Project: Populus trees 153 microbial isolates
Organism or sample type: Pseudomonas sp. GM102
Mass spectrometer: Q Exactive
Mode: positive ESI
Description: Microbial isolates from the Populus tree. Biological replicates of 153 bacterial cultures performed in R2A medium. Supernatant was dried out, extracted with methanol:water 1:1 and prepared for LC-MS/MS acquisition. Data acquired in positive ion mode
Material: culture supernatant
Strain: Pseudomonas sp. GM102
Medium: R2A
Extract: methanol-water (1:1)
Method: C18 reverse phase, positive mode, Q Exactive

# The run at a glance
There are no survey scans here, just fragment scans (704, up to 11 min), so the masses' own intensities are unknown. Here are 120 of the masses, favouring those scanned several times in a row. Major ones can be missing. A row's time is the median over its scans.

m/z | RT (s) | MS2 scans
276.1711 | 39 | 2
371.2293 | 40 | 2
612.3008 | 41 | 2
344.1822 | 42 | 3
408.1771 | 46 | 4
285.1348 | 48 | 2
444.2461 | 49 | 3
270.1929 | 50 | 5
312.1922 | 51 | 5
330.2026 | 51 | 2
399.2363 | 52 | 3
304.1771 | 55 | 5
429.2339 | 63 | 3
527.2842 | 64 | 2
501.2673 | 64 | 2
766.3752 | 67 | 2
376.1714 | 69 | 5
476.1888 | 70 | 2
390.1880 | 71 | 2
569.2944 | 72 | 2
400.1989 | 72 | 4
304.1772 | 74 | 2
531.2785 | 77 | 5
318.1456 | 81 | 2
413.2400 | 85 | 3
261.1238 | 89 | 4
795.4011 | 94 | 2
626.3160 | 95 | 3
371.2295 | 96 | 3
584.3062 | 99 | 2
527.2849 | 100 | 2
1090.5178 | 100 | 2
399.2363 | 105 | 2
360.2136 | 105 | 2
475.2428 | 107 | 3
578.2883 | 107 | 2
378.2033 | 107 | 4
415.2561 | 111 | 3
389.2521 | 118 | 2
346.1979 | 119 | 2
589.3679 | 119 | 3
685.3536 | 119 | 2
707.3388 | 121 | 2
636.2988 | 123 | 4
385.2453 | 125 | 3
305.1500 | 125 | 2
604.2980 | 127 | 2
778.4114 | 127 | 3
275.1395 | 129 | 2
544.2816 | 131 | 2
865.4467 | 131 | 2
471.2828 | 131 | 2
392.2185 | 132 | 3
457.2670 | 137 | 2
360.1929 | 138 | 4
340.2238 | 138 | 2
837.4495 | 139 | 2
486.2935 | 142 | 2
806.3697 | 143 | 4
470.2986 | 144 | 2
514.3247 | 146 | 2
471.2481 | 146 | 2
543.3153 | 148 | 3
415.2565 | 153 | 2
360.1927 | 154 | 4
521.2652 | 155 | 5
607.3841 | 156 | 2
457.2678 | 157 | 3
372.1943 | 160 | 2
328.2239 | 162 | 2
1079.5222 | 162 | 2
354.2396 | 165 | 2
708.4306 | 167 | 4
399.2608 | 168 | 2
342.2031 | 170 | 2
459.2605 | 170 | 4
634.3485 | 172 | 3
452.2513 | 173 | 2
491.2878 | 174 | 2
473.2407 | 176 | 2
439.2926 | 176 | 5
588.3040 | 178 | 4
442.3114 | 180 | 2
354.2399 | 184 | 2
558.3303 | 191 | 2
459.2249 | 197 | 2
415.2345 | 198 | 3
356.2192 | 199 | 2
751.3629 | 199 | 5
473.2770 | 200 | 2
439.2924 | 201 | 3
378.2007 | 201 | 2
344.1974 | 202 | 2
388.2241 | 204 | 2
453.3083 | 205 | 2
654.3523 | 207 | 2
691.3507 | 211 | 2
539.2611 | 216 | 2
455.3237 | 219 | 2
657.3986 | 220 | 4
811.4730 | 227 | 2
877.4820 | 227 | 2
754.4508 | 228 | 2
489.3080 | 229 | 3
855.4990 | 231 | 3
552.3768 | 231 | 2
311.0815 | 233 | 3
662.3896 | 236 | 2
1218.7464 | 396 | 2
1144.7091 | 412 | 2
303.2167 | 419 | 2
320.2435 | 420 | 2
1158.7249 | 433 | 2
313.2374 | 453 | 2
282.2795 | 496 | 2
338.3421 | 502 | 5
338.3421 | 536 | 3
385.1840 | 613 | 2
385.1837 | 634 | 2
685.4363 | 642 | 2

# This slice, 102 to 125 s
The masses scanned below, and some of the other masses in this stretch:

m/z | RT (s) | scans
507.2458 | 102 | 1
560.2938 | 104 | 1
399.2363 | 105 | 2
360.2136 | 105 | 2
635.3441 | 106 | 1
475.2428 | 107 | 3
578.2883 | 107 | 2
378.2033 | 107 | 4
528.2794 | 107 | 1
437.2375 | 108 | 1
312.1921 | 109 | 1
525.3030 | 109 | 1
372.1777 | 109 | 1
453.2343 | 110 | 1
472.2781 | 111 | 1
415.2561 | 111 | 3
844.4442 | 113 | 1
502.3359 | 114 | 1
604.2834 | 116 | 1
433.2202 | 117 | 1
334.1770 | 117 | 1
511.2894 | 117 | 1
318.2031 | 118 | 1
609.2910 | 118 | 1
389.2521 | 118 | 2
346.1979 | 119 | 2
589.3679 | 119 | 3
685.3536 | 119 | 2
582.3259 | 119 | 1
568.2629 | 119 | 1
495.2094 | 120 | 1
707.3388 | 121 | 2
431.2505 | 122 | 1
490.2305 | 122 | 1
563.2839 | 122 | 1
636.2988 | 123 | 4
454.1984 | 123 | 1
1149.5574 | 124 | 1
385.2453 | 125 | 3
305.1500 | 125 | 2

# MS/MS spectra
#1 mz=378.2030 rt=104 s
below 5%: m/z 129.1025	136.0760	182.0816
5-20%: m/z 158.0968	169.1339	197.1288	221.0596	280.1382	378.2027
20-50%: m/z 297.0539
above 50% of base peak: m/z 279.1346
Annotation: Tentatively Val-Pro-Tyr, CC(C)C(N)C(=O)N1CCCC1C(=O)NC(Cc1ccc(O)cc1)C(=O)O or a related isomer (C19H27N3O5, [M+H]+).
Peak assignments: m/z 158.0968 C11H12N+ | m/z 169.1339 C9H17N2O+ | m/z 197.1288 C10H17N2O2+ | m/z 279.1346 C14H19N2O4+ | m/z 378.2027 precursor

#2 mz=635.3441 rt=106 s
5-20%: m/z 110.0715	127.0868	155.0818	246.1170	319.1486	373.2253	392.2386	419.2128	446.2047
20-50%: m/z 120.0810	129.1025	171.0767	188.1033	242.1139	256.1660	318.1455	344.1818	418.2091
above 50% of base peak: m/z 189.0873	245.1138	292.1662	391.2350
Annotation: Fragments with one fitting formula: 171.0767 C7H11N2O3+, 155.0818 C7H11N2O2+, 127.0868 C6H11N2O+, 110.0715 C5H8N3+.

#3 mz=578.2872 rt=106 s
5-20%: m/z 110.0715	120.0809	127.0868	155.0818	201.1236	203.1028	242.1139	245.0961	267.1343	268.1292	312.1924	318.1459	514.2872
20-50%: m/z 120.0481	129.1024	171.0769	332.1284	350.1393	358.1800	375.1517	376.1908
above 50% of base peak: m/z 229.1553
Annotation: Ion C24H44N5O9S+, likely [M+H]+ of C24H43N5O9S; structure open. A better scan would help confirm this.
Peak assignments: m/z 110.0715 C5H8N3+ | m/z 120.0481 C4H10NOS+ | m/z 127.0868 C6H11N2O+ | m/z 155.0818 C7H11N2O2+ | m/z 171.0769 C7H11N2O3+ | m/z 201.1236 C9H17N2O3+ | m/z 203.1028 C8H15N2O4+ | m/z 229.1553 C11H21N2O3+ | m/z 242.1139 C10H16N3O4+ | m/z 267.1343 C13H19N2O4+ | m/z 268.1292 C12H18N3O4+ | m/z 312.1924 C15H26N3O4+ | m/z 332.1284 C13H22N3O5S+ | m/z 350.1393 C13H24N3O6S+ | m/z 358.1800 C16H28N3O4S+ | m/z 375.1517 C14H23N4O8+ | m/z 376.1908 C16H30N3O5S+ | m/z 514.2872 C23H40N5O8+

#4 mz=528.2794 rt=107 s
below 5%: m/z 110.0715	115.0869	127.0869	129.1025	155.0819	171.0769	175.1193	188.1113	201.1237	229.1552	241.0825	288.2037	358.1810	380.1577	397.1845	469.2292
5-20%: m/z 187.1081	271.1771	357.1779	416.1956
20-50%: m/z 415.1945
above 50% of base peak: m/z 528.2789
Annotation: Ion C22H38N7O8+, likely [M+H]+ of C22H37N7O8; structure open.
Peak assignments: m/z 115.0869 C5H11N2O+ | m/z 127.0869 C6H11N2O+ | m/z 171.0769 C7H11N2O3+ | m/z 175.1193 C6H15N4O2+ | m/z 187.1081 C8H15N2O3+ | m/z 229.1552 C11H21N2O3+ | m/z 271.1771 C12H23N4O3+ | m/z 288.2037 C12H26N5O3+ | m/z 357.1779 C15H25N4O6+ | m/z 380.1577 C16H22N5O6+ | m/z 415.1945 C16H27N6O7+ | m/z 469.2292 C21H33N4O8+ | m/z 528.2789 precursor

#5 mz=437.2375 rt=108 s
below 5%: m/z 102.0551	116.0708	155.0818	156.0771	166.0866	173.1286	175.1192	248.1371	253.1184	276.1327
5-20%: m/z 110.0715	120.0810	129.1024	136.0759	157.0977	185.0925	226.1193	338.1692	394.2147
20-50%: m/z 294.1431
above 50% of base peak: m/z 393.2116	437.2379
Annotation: Ion C19H34N4NaO6+, likely [M+Na]+ of C19H34N4O6; structure open.
Peak assignments: m/z 110.0715 C5H8N3+ | m/z 116.0708 C5H10NO2+ | m/z 136.0759 C8H10NO+ | m/z 157.0977 C7H13N2O2+ | m/z 185.0925 C8H13N2O3+ | m/z 226.1193 C10H16N3O3+ | m/z 276.1327 C12H19N3NaO3+ | m/z 294.1431 C12H21N3NaO4+ | m/z 338.1692 C14H25N3NaO5+ | m/z 393.2116 C17H30N4NaO5+ | m/z 437.2379 precursor

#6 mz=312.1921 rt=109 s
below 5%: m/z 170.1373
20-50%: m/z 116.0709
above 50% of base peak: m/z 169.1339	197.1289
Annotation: Tentatively Pro-Val-Pro, CC(C)C(NC(=O)C1CCCN1)C(=O)N1CCCC1C(=O)O or a related isomer (C15H25N3O4, [M+H]+).
Ranked candidates for C15H25N3O4 [M+H]+: Pro-Val-Pro, CC(C)C(NC(=O)C1CCCN1)C(=O)N1CCCC1C(=O)O 30% | Val-pro-pro, CC(C)C(N)C(=O)N1CCCC1C(=O)N1CCCC1C(=O)O 11% | other 59%
Peak assignments: m/z 116.0709 C5H10NO2+ | m/z 169.1339 C9H17N2O+ | m/z 197.1289 C10H17N2O2+

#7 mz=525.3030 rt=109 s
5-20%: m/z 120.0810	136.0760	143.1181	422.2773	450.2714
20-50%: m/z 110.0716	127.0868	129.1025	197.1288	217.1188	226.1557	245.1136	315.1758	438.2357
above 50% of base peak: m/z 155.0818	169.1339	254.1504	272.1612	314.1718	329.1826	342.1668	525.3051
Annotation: Ion C24H41N6O7+, likely [M+H]+ of C24H40N6O7; structure open. A better scan would help confirm this.
Ranked candidates for C24H40N6O7 [M+H]+: CC(C)C(NC(=O)C1CCCN1)C(=O)NCC(=O)N1CCCC1C(=O)NC(C(=O)NCC(=O)O)C(C)C (in silico) 17% | other 83%
Peak assignments: m/z 110.0716 C5H8N3+ | m/z 127.0868 C6H11N2O+ | m/z 136.0760 C8H10NO+ | m/z 143.1181 C7H15N2O+ | m/z 155.0818 C7H11N2O2+ | m/z 169.1339 C9H17N2O+ | m/z 197.1288 C10H17N2O2+ | m/z 217.1188 C9H17N2O4+ | m/z 226.1557 C11H20N3O2+ | m/z 245.1136 C10H17N2O5+ | m/z 254.1504 C12H20N3O3+ | m/z 272.1612 C12H22N3O4+ | m/z 314.1718 C14H24N3O5+ | m/z 329.1826 C14H25N4O5+ | m/z 342.1668 C15H24N3O6+ | m/z 422.2773 C21H36N5O4+ | m/z 438.2357 C20H32N5O6+ | m/z 450.2714 C22H36N5O5+ | m/z 525.3051 precursor

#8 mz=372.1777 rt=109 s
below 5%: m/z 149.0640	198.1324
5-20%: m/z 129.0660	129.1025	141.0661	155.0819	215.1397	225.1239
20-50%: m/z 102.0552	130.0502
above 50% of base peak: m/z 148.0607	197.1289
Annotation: Ion C16H26N3O7+, likely [M+H]+ of C16H25N3O7; structure open. Likely class: Polypeptides.
Ranked candidates for C16H25N3O7 [M+H]+: CC(C)CC(NC(=O)C1CCC(=O)N1)C(=O)NC(CCC(=O)O)C(=O)O (in silico) 11% | CCC(C)C(NC(=O)C1CCC(=O)N1)C(=O)NC(CCC(=O)O)C(=O)O (in silico) 3% | other 86%
Peak assignments: m/z 102.0552 C4H8NO2+ | m/z 129.0660 C5H9N2O2+ | m/z 130.0502 C5H8NO3+ | m/z 141.0661 C6H9N2O2+ | m/z 148.0607 C5H10NO4+ | m/z 155.0819 C7H11N2O2+ | m/z 197.1289 C10H17N2O2+ | m/z 215.1397 C10H19N2O3+ | m/z 225.1239 C11H17N2O3+

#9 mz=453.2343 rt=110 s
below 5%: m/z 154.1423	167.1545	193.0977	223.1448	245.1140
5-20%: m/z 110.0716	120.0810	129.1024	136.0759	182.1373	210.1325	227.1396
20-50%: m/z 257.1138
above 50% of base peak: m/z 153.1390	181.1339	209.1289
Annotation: Ion C21H33N4O7+, likely [M+H]+ of C21H32N4O7; structure open.
Peak assignments: m/z 110.0716 C5H8N3+ | m/z 136.0759 C8H10NO+ | m/z 153.1390 C9H17N2+ | m/z 181.1339 C10H17N2O+ | m/z 209.1289 C11H17N2O2+ | m/z 223.1448 C12H19N2O2+ | m/z 227.1396 C11H19N2O3+ | m/z 245.1140 C10H17N2O5+ | m/z 257.1138 C11H17N2O5+

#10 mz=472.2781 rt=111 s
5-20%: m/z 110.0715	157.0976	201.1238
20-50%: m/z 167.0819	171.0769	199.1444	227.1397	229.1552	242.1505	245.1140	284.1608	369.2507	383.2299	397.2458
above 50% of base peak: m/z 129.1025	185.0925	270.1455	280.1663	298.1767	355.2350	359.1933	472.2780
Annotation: Ion C21H38N5O7+, likely [M+H]+ of C21H37N5O7; structure open.
Peak assignments: m/z 110.0715 C5H8N3+ | m/z 157.0976 C7H13N2O2+ | m/z 167.0819 C8H11N2O2+ | m/z 171.0769 C7H11N2O3+ | m/z 185.0925 C8H13N2O3+ | m/z 199.1444 C10H19N2O2+ | m/z 201.1238 C9H17N2O3+ | m/z 227.1397 C11H19N2O3+ | m/z 229.1552 C11H21N2O3+ | m/z 242.1505 C11H20N3O3+ | m/z 245.1140 C10H17N2O5+ | m/z 270.1455 C12H20N3O4+ | m/z 280.1663 C14H22N3O3+ | m/z 284.1608 C13H22N3O4+ | m/z 298.1767 C14H24N3O4+ | m/z 355.2350 C17H31N4O4+ | m/z 359.1933 C15H27N4O6+ | m/z 369.2507 C18H33N4O4+ | m/z 383.2299 C18H31N4O5+ | m/z 397.2458 C19H33N4O5+ | m/z 472.2780 precursor

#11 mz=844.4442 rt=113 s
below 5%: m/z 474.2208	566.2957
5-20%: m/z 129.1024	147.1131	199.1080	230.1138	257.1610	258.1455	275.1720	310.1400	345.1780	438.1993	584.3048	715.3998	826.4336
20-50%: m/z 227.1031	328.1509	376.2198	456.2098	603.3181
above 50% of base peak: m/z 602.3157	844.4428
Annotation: Ion formula probably C36H62N9O14+.
Peak assignments: m/z 147.1131 C6H15N2O2+ | m/z 199.1080 C9H15N2O3+ | m/z 227.1031 C10H15N2O4+ | m/z 230.1138 C9H16N3O4+ | m/z 257.1610 C11H21N4O3+ | m/z 310.1400 C14H20N3O5+ | m/z 715.3998 C31H55N8O11+ | m/z 826.4336 C36H60N9O13+ | m/z 844.4428 precursor

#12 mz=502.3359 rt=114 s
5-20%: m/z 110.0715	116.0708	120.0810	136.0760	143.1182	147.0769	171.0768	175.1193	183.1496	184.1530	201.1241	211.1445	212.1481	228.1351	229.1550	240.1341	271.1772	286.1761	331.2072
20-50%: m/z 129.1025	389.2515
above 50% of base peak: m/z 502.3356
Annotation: Ion C22H44N7O6+, likely [M+H]+ of C22H43N7O6; structure open.
Peak assignments: m/z 110.0715 C5H8N3+ | m/z 116.0708 C5H10NO2+ | m/z 136.0760 C8H10NO+ | m/z 143.1182 C7H15N2O+ | m/z 147.0769 C5H11N2O3+ | m/z 171.0768 C7H11N2O3+ | m/z 175.1193 C6H15N4O2+ | m/z 183.1496 C10H19N2O+ | m/z 201.1241 C9H17N2O3+ | m/z 211.1445 C11H19N2O2+ | m/z 228.1351 C10H18N3O3+ | m/z 229.1550 C11H21N2O3+ | m/z 240.1341 C11H18N3O3+ | m/z 271.1772 C12H23N4O3+ | m/z 286.1761 C13H24N3O4+ | m/z 389.2515 C16H33N6O5+ | m/z 502.3356 precursor

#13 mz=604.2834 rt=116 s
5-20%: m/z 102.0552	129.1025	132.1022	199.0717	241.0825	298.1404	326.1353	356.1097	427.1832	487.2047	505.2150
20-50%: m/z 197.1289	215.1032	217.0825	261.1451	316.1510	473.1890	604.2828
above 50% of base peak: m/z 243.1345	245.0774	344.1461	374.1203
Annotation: Ion C25H42N5O12+, likely [M+H]+ of C25H41N5O12; structure open.
Peak assignments: m/z 102.0552 C4H8NO2+ | m/z 132.1022 C6H14NO2+ | m/z 197.1289 C10H17N2O2+ | m/z 199.0717 C8H11N2O4+ | m/z 215.1032 C9H15N2O4+ | m/z 217.0825 C8H13N2O5+ | m/z 241.0825 C10H13N2O5+ | m/z 243.1345 C11H19N2O4+ | m/z 245.0774 C9H13N2O6+ | m/z 261.1451 C11H21N2O5+ | m/z 298.1404 C13H20N3O5+ | m/z 316.1510 C13H22N3O6+ | m/z 326.1353 C14H20N3O6+ | m/z 344.1461 C14H22N3O7+ | m/z 356.1097 C14H18N3O8+ | m/z 374.1203 C14H20N3O9+ | m/z 427.1832 C18H27N4O8+ | m/z 473.1890 C19H29N4O10+ | m/z 487.2047 C20H31N4O10+ | m/z 505.2150 C20H33N4O11+ | m/z 604.2828 precursor

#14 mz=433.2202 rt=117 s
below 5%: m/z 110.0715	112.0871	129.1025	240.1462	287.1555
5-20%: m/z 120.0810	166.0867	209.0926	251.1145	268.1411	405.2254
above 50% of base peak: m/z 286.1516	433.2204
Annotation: Ion C20H29N6O5+, likely [M+H]+ of C20H28N6O5; structure open.
Peak assignments: m/z 112.0871 C5H10N3+ | m/z 166.0867 C9H12NO2+ | m/z 209.0926 C10H13N2O3+ | m/z 240.1462 C10H18N5O2+ | m/z 251.1145 C11H15N4O3+ | m/z 268.1411 C11H18N5O3+ | m/z 286.1516 C11H20N5O4+ | m/z 405.2254 C19H29N6O4+ | m/z 433.2204 precursor

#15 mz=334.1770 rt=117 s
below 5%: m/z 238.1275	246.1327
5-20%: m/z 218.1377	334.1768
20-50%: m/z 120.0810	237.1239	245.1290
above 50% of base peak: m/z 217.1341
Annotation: Tentatively Pro-Phe-Ala, CC(NC(=O)C(Cc1ccccc1)NC(=O)C1CCCN1)C(=O)O or a related isomer (C17H23N3O4, [M+H]+).
Ranked candidates for C17H23N3O4 [M+H]+: Pro-Phe-Ala, CC(NC(=O)C(Cc1ccccc1)NC(=O)C1CCCN1)C(=O)O 39% | other 61%
Peak assignments: m/z 217.1341 C13H17N2O+ | m/z 237.1239 C12H17N2O3+ | m/z 245.1290 C14H17N2O2+ | m/z 334.1768 precursor

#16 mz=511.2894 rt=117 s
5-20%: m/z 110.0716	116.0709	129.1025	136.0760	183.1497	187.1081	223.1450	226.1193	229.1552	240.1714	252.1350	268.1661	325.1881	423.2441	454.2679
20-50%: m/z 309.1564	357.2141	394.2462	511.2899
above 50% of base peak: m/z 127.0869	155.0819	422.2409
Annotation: Ion C23H39N6O7+, likely [M+H]+ of C23H38N6O7; structure open.
Peak assignments: m/z 110.0716 C5H8N3+ | m/z 116.0709 C5H10NO2+ | m/z 127.0869 C6H11N2O+ | m/z 136.0760 C8H10NO+ | m/z 155.0819 C7H11N2O2+ | m/z 183.1497 C10H19N2O+ | m/z 187.1081 C8H15N2O3+ | m/z 223.1450 C12H19N2O2+ | m/z 226.1193 C10H16N3O3+ | m/z 229.1552 C11H21N2O3+ | m/z 240.1714 C12H22N3O2+ | m/z 252.1350 C12H18N3O3+ | m/z 268.1661 C13H22N3O3+ | m/z 309.1564 C14H21N4O4+ | m/z 325.1881 C15H25N4O4+ | m/z 357.2141 C16H29N4O5+ | m/z 394.2462 C19H32N5O4+ | m/z 422.2409 C20H32N5O5+ | m/z 511.2899 precursor

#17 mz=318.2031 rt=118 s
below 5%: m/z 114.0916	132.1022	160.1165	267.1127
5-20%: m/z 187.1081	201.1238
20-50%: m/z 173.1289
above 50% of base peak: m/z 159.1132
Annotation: Ion C14H28N3O5+, likely [M+H]+ of C14H27N3O5; structure open.
Ranked candidates for C14H27N3O5 [M+H]+: Ser-Val-Leu, CC(C)CC(NC(=O)C(NC(=O)C(N)CO)C(C)C)C(=O)O 25% | Ser-Val-Ile, CCC(C)C(NC(=O)C(NC(=O)C(N)CO)C(C)C)C(=O)O 12% | other 63%
Peak assignments: m/z 159.1132 C7H15N2O2+ | m/z 173.1289 C8H17N2O2+ | m/z 187.1081 C8H15N2O3+ | m/z 201.1238 C9H17N2O3+

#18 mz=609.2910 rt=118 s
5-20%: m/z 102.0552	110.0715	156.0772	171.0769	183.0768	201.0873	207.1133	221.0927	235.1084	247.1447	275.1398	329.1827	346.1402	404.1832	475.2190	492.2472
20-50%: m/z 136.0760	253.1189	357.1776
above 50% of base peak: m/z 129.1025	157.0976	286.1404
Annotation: Ion formula probably C27H41N6O10+. Another ion of the same compound would help confirm this.
Peak assignments: m/z 102.0552 C4H8NO2+ | m/z 110.0715 C5H8N3+ | m/z 136.0760 C8H10NO+ | m/z 156.0772 C6H10N3O2+ | m/z 157.0976 C7H13N2O2+ | m/z 171.0769 C7H11N2O3+ | m/z 183.0768 C8H11N2O3+ | m/z 201.0873 C8H13N2O4+ | m/z 207.1133 C11H15N2O2+ | m/z 221.0927 C11H13N2O3+ | m/z 235.1084 C12H15N2O3+ | m/z 247.1447 C14H19N2O2+ | m/z 275.1398 C15H19N2O3+ | m/z 286.1404 C12H20N3O5+ | m/z 329.1827 C14H25N4O5+ | m/z 346.1402 C17H20N3O5+ | m/z 357.1776 C15H25N4O6+ | m/z 475.2190 C23H31N4O7+

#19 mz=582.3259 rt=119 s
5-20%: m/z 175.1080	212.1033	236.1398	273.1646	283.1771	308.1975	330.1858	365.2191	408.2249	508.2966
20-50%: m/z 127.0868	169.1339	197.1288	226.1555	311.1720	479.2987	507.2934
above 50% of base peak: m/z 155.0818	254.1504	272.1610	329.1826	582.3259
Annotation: Ion C26H44N7O8+, likely [M+H]+ of C26H43N7O8; structure open.
Peak assignments: m/z 127.0868 C6H11N2O+ | m/z 155.0818 C7H11N2O2+ | m/z 169.1339 C9H17N2O+ | m/z 175.1080 C7H15N2O3+ | m/z 197.1288 C10H17N2O2+ | m/z 212.1033 C9H14N3O3+ | m/z 226.1555 C11H20N3O2+ | m/z 236.1398 C12H18N3O2+ | m/z 254.1504 C12H20N3O3+ | m/z 283.1771 C13H23N4O3+ | m/z 308.1975 C16H26N3O3+ | m/z 311.1720 C14H23N4O4+ | m/z 329.1826 C14H25N4O5+ | m/z 365.2191 C18H29N4O4+ | m/z 408.2249 C19H30N5O5+ | m/z 479.2987 C23H39N6O5+ | m/z 507.2934 C24H39N6O6+ | m/z 582.3259 precursor

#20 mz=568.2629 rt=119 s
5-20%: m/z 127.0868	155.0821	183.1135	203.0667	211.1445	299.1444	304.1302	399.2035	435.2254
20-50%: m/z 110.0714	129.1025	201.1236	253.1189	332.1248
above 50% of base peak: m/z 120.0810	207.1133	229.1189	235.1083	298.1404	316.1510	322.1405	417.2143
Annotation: Ion C25H38N5O10+, likely [M+H]+ of C25H37N5O10; structure open.
Peak assignments: m/z 110.0714 C5H8N3+ | m/z 127.0868 C6H11N2O+ | m/z 155.0821 C7H11N2O2+ | m/z 183.1135 C9H15N2O2+ | m/z 201.1236 C9H17N2O3+ | m/z 203.0667 C7H11N2O5+ | m/z 207.1133 C11H15N2O2+ | m/z 211.1445 C11H19N2O2+ | m/z 229.1189 C10H17N2O4+ | m/z 235.1083 C12H15N2O3+ | m/z 253.1189 C12H17N2O4+ | m/z 298.1404 C13H20N3O5+ | m/z 304.1302 C15H18N3O4+ | m/z 316.1510 C13H22N3O6+ | m/z 322.1405 C15H20N3O5+ | m/z 332.1248 C16H18N3O5+ | m/z 399.2035 C21H27N4O4+ | m/z 417.2143 C21H29N4O5+

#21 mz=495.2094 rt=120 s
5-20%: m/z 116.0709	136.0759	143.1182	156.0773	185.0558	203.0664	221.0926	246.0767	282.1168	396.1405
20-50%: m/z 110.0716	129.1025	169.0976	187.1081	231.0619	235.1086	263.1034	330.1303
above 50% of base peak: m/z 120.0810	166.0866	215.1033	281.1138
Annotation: Ion C22H31N4O9+, likely [M+H]+ of C22H30N4O9; structure open.
Ranked candidates for C22H30N4O9 [M+H]+: CC(C)C(N)C(=O)NC(CC(=O)O)C(=O)NC(CC(=O)O)C(=O)NC(Cc1ccccc1)C(=O)O (in silico) 16% | other 84%
Peak assignments: m/z 110.0716 C5H8N3+ | m/z 116.0709 C5H10NO2+ | m/z 136.0759 C8H10NO+ | m/z 143.1182 C7H15N2O+ | m/z 156.0773 C6H10N3O2+ | m/z 166.0866 C9H12NO2+ | m/z 169.0976 C8H13N2O2+ | m/z 185.0558 C7H9N2O4+ | m/z 187.1081 C8H15N2O3+ | m/z 203.0664 C7H11N2O5+ | m/z 215.1033 C9H15N2O4+ | m/z 221.0926 C11H13N2O3+ | m/z 231.0619 C8H11N2O6+ | m/z 235.1086 C12H15N2O3+ | m/z 246.0767 C13H12NO4+ | m/z 263.1034 C13H15N2O4+ | m/z 281.1138 C13H17N2O5+ | m/z 330.1303 C13H20N3O7+ | m/z 396.1405 C17H22N3O8+

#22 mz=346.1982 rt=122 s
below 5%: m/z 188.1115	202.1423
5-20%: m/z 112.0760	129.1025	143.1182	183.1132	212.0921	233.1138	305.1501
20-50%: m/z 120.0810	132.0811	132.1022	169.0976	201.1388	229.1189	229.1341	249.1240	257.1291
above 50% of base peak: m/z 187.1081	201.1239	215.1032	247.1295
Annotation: Tentatively Ile-Asp-Val, CCC(C)C(N)C(=O)NC(CC(=O)O)C(=O)NC(C(=O)O)C(C)C or a related isomer (C15H27N3O6, [M+H]+).
Peak assignments: m/z 112.0760 C6H10NO+ | m/z 132.0811 C9H10N+ | m/z 132.1022 C6H14NO2+ | m/z 143.1182 C7H15N2O+ | m/z 169.0976 C8H13N2O2+ | m/z 183.1132 C9H15N2O2+ | m/z 187.1081 C8H15N2O3+ | m/z 201.1239 C9H17N2O3+ | m/z 201.1388 C13H17N2+ | m/z 212.0921 C10H14NO4+ | m/z 215.1032 C9H15N2O4+ | m/z 229.1189 C10H17N2O4+ | m/z 229.1341 C14H17N2O+ | m/z 233.1138 C9H17N2O5+ | m/z 247.1295 C10H19N2O5+ | m/z 249.1240 C13H17N2O3+ | m/z 257.1291 C15H17N2O2+

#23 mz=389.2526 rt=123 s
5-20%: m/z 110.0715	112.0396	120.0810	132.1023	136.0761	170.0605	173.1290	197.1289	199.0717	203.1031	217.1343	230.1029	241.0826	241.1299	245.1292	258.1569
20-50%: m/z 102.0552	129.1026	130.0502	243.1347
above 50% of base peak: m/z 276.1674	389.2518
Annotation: Ion formula probably C16H33N6O5+.
Peak assignments: m/z 102.0552 C4H8NO2+ | m/z 110.0715 C5H8N3+ | m/z 112.0396 C5H6NO2+ | m/z 130.0502 C5H8NO3+ | m/z 132.1023 C6H14NO2+ | m/z 136.0761 C8H10NO+ | m/z 170.0605 C11H8NO+ | m/z 173.1290 C8H17N2O2+ | m/z 197.1289 C10H17N2O2+ | m/z 199.0717 C8H11N2O4+ | m/z 203.1031 C8H15N2O4+ | m/z 217.1343 C13H17N2O+ | m/z 230.1029 C10H16NO5+ | m/z 241.1299 C10H17N4O3+ | m/z 243.1347 C11H19N2O4+ | m/z 245.1292 C14H17N2O2+ | m/z 258.1569 C10H20N5O3+ | m/z 276.1674 C10H22N5O4+ | m/z 389.2518 precursor

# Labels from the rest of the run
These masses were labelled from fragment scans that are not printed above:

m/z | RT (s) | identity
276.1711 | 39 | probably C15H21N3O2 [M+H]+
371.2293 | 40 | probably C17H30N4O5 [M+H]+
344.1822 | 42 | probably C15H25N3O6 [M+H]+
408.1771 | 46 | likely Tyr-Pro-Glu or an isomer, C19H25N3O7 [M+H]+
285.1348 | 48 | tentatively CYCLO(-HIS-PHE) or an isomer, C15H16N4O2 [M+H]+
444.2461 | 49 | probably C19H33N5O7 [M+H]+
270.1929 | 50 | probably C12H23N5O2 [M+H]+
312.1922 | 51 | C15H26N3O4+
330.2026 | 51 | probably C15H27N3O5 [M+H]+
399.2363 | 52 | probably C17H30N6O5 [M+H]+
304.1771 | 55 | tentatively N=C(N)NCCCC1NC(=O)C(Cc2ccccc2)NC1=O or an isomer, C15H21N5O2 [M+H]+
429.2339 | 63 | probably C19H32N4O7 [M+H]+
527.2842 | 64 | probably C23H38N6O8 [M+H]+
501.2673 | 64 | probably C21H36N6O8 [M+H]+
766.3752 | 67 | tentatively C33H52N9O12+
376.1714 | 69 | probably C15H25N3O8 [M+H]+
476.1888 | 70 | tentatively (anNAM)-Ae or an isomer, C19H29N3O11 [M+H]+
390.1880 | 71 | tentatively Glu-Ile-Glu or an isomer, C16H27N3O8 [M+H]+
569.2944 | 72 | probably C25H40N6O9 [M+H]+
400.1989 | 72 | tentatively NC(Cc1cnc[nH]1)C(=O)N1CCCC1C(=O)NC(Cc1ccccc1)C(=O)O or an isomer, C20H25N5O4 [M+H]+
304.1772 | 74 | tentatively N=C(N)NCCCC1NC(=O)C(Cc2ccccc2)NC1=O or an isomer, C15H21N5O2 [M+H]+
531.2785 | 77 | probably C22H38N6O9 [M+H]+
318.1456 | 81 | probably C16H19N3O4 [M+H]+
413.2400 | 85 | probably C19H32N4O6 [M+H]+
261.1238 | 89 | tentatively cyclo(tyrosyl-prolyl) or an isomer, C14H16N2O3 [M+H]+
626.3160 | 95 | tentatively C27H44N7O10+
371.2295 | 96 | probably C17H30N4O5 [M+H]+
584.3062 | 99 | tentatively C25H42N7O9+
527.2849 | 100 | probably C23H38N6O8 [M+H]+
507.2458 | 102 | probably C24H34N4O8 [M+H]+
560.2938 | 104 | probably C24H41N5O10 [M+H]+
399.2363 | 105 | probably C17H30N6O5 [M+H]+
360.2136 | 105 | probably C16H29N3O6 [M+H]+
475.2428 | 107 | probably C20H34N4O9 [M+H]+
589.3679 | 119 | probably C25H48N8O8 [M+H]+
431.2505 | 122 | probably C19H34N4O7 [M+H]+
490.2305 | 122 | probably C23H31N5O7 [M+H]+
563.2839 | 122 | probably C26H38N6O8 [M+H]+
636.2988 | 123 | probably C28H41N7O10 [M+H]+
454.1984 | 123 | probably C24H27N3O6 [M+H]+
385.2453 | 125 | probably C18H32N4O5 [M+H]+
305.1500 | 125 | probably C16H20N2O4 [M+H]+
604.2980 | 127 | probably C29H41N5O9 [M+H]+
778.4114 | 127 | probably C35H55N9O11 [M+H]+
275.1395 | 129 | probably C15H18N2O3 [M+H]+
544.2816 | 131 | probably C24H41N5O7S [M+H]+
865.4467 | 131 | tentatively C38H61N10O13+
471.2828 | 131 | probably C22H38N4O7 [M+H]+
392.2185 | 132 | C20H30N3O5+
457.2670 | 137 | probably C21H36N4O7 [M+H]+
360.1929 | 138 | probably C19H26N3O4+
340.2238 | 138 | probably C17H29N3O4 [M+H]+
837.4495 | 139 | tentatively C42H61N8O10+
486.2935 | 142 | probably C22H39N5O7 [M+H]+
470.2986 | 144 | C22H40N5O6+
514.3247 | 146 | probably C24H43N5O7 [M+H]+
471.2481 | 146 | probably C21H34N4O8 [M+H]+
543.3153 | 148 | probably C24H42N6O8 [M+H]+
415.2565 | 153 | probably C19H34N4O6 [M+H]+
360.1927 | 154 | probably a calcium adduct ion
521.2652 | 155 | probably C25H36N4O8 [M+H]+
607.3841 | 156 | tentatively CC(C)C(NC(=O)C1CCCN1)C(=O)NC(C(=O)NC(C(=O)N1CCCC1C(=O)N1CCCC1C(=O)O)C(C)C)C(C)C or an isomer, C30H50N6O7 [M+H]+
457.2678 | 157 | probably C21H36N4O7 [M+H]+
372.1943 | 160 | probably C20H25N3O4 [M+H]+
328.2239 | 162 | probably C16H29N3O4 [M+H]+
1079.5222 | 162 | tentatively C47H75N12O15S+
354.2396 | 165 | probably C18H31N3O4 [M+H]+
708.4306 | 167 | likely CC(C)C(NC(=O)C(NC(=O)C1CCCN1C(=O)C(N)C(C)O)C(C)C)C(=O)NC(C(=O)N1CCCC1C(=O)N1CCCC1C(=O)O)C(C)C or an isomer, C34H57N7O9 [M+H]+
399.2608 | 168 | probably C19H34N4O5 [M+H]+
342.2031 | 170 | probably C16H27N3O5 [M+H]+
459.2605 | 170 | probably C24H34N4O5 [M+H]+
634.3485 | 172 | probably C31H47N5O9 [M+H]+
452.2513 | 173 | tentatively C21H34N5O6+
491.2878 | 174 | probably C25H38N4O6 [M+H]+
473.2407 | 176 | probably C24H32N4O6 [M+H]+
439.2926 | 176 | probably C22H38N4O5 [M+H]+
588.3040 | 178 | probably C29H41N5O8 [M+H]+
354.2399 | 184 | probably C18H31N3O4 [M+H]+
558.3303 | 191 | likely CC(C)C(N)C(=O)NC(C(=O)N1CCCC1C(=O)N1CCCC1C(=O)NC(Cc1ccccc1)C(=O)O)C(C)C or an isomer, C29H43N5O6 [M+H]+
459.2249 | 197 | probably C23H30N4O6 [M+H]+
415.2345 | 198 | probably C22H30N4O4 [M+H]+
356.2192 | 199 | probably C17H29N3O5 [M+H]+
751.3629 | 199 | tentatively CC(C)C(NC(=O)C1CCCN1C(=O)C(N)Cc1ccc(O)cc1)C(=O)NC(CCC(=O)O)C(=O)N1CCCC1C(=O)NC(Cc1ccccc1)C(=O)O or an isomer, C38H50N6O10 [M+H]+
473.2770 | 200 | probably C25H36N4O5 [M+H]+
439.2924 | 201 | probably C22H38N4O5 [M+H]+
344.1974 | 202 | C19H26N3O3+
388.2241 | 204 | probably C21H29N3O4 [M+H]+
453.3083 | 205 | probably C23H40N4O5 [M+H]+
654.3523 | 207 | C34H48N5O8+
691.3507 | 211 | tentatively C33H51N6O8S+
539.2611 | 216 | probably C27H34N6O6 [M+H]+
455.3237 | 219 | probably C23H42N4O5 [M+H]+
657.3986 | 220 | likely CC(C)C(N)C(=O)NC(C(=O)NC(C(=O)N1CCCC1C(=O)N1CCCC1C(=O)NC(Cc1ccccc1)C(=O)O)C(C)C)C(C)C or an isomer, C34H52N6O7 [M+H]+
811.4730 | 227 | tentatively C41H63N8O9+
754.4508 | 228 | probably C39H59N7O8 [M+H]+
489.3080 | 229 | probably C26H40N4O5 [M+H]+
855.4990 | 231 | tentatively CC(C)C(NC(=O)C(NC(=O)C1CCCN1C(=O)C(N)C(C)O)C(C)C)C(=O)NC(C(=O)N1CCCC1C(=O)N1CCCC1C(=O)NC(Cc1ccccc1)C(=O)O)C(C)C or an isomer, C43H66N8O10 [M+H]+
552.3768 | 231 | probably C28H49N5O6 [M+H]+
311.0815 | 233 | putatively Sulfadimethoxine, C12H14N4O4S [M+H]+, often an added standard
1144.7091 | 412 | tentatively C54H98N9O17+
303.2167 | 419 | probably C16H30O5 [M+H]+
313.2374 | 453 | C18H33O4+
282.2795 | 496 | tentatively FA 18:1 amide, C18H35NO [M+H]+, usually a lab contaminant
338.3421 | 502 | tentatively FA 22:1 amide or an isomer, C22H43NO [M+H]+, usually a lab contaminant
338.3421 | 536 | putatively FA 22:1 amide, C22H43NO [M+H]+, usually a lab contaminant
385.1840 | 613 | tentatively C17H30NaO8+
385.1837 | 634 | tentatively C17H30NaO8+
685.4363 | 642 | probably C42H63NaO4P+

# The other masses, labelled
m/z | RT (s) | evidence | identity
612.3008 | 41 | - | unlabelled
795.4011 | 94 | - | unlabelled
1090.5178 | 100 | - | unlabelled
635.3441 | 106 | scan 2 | unlabelled
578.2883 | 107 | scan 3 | probably C24H43N5O9S [M+H]+
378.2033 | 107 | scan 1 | tentatively Val-Pro-Tyr or an isomer, C19H27N3O5 [M+H]+
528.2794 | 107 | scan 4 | probably C22H37N7O8 [M+H]+
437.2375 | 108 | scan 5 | probably C19H34N4O6 [M+Na]+
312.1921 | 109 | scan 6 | tentatively Pro-Val-Pro or an isomer, C15H25N3O4 [M+H]+
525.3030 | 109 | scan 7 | probably C24H40N6O7 [M+H]+
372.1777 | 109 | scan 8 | probably C16H25N3O7 [M+H]+
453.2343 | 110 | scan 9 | probably C21H32N4O7 [M+H]+
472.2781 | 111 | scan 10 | probably C21H37N5O7 [M+H]+
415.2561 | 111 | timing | probably [M+H]+ of the molecule that gives 437.2375 (C19H34N4O6)
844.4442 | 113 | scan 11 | tentatively C36H62N9O14+
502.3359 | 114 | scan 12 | probably C22H43N7O6 [M+H]+
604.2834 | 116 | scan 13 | probably C25H41N5O12 [M+H]+
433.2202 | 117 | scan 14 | probably C20H28N6O5 [M+H]+
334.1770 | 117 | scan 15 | tentatively Pro-Phe-Ala or an isomer, C17H23N3O4 [M+H]+
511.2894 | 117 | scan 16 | probably C23H38N6O7 [M+H]+
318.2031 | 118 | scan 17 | probably C14H27N3O5 [M+H]+
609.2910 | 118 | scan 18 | tentatively C27H41N6O10+
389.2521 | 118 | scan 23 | tentatively C16H33N6O5+
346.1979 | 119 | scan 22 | tentatively Ile-Asp-Val or an isomer, C15H27N3O6 [M+H]+
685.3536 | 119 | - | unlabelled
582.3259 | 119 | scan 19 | probably C26H43N7O8 [M+H]+
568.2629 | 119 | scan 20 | probably C25H37N5O10 [M+H]+
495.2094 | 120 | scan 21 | probably C22H30N4O9 [M+H]+
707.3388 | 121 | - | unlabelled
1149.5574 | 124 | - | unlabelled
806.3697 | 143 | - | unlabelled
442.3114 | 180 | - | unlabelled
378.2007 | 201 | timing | probably [M+Na]+ of the molecule that gives 356.2192 (C17H29N3O5)
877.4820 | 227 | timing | probably [M+Na]+ of the molecule that gives 855.4990 (C43H66N8O10)
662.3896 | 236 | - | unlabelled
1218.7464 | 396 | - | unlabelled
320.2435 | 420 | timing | probably [M+NH4]+ of the molecule that gives 303.2167 (C16H30O5)
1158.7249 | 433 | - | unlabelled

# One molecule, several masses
- At 108 s, 2 masses probably come from one molecule, C19H34N4O6: 437.2375 [M+Na]+ and 415.2561 [M+H]+.
- At 199 s, 2 masses probably come from one molecule, C17H29N3O5: 356.2192 [M+H]+ and 378.2007 [M+Na]+.
- At 231 s, 2 masses probably come from one molecule, tentatively CC(C)C(NC(=O)C(NC(=O)C1CCCN1C(=O)C(N)C(C)O)C(C)C)C(=O)NC(C(=O)N1CCCC1C(=O)N1CCCC1C(=O)NC(Cc1ccccc1)C(=O)O)C(C)C or an isomer (C43H66N8O10): 855.4990 [M+H]+ and 877.4820 [M+Na]+.
- At 419 s, 2 masses probably come from one molecule, C16H30O5: 303.2167 [M+H]+ and 320.2435 [M+NH4]+.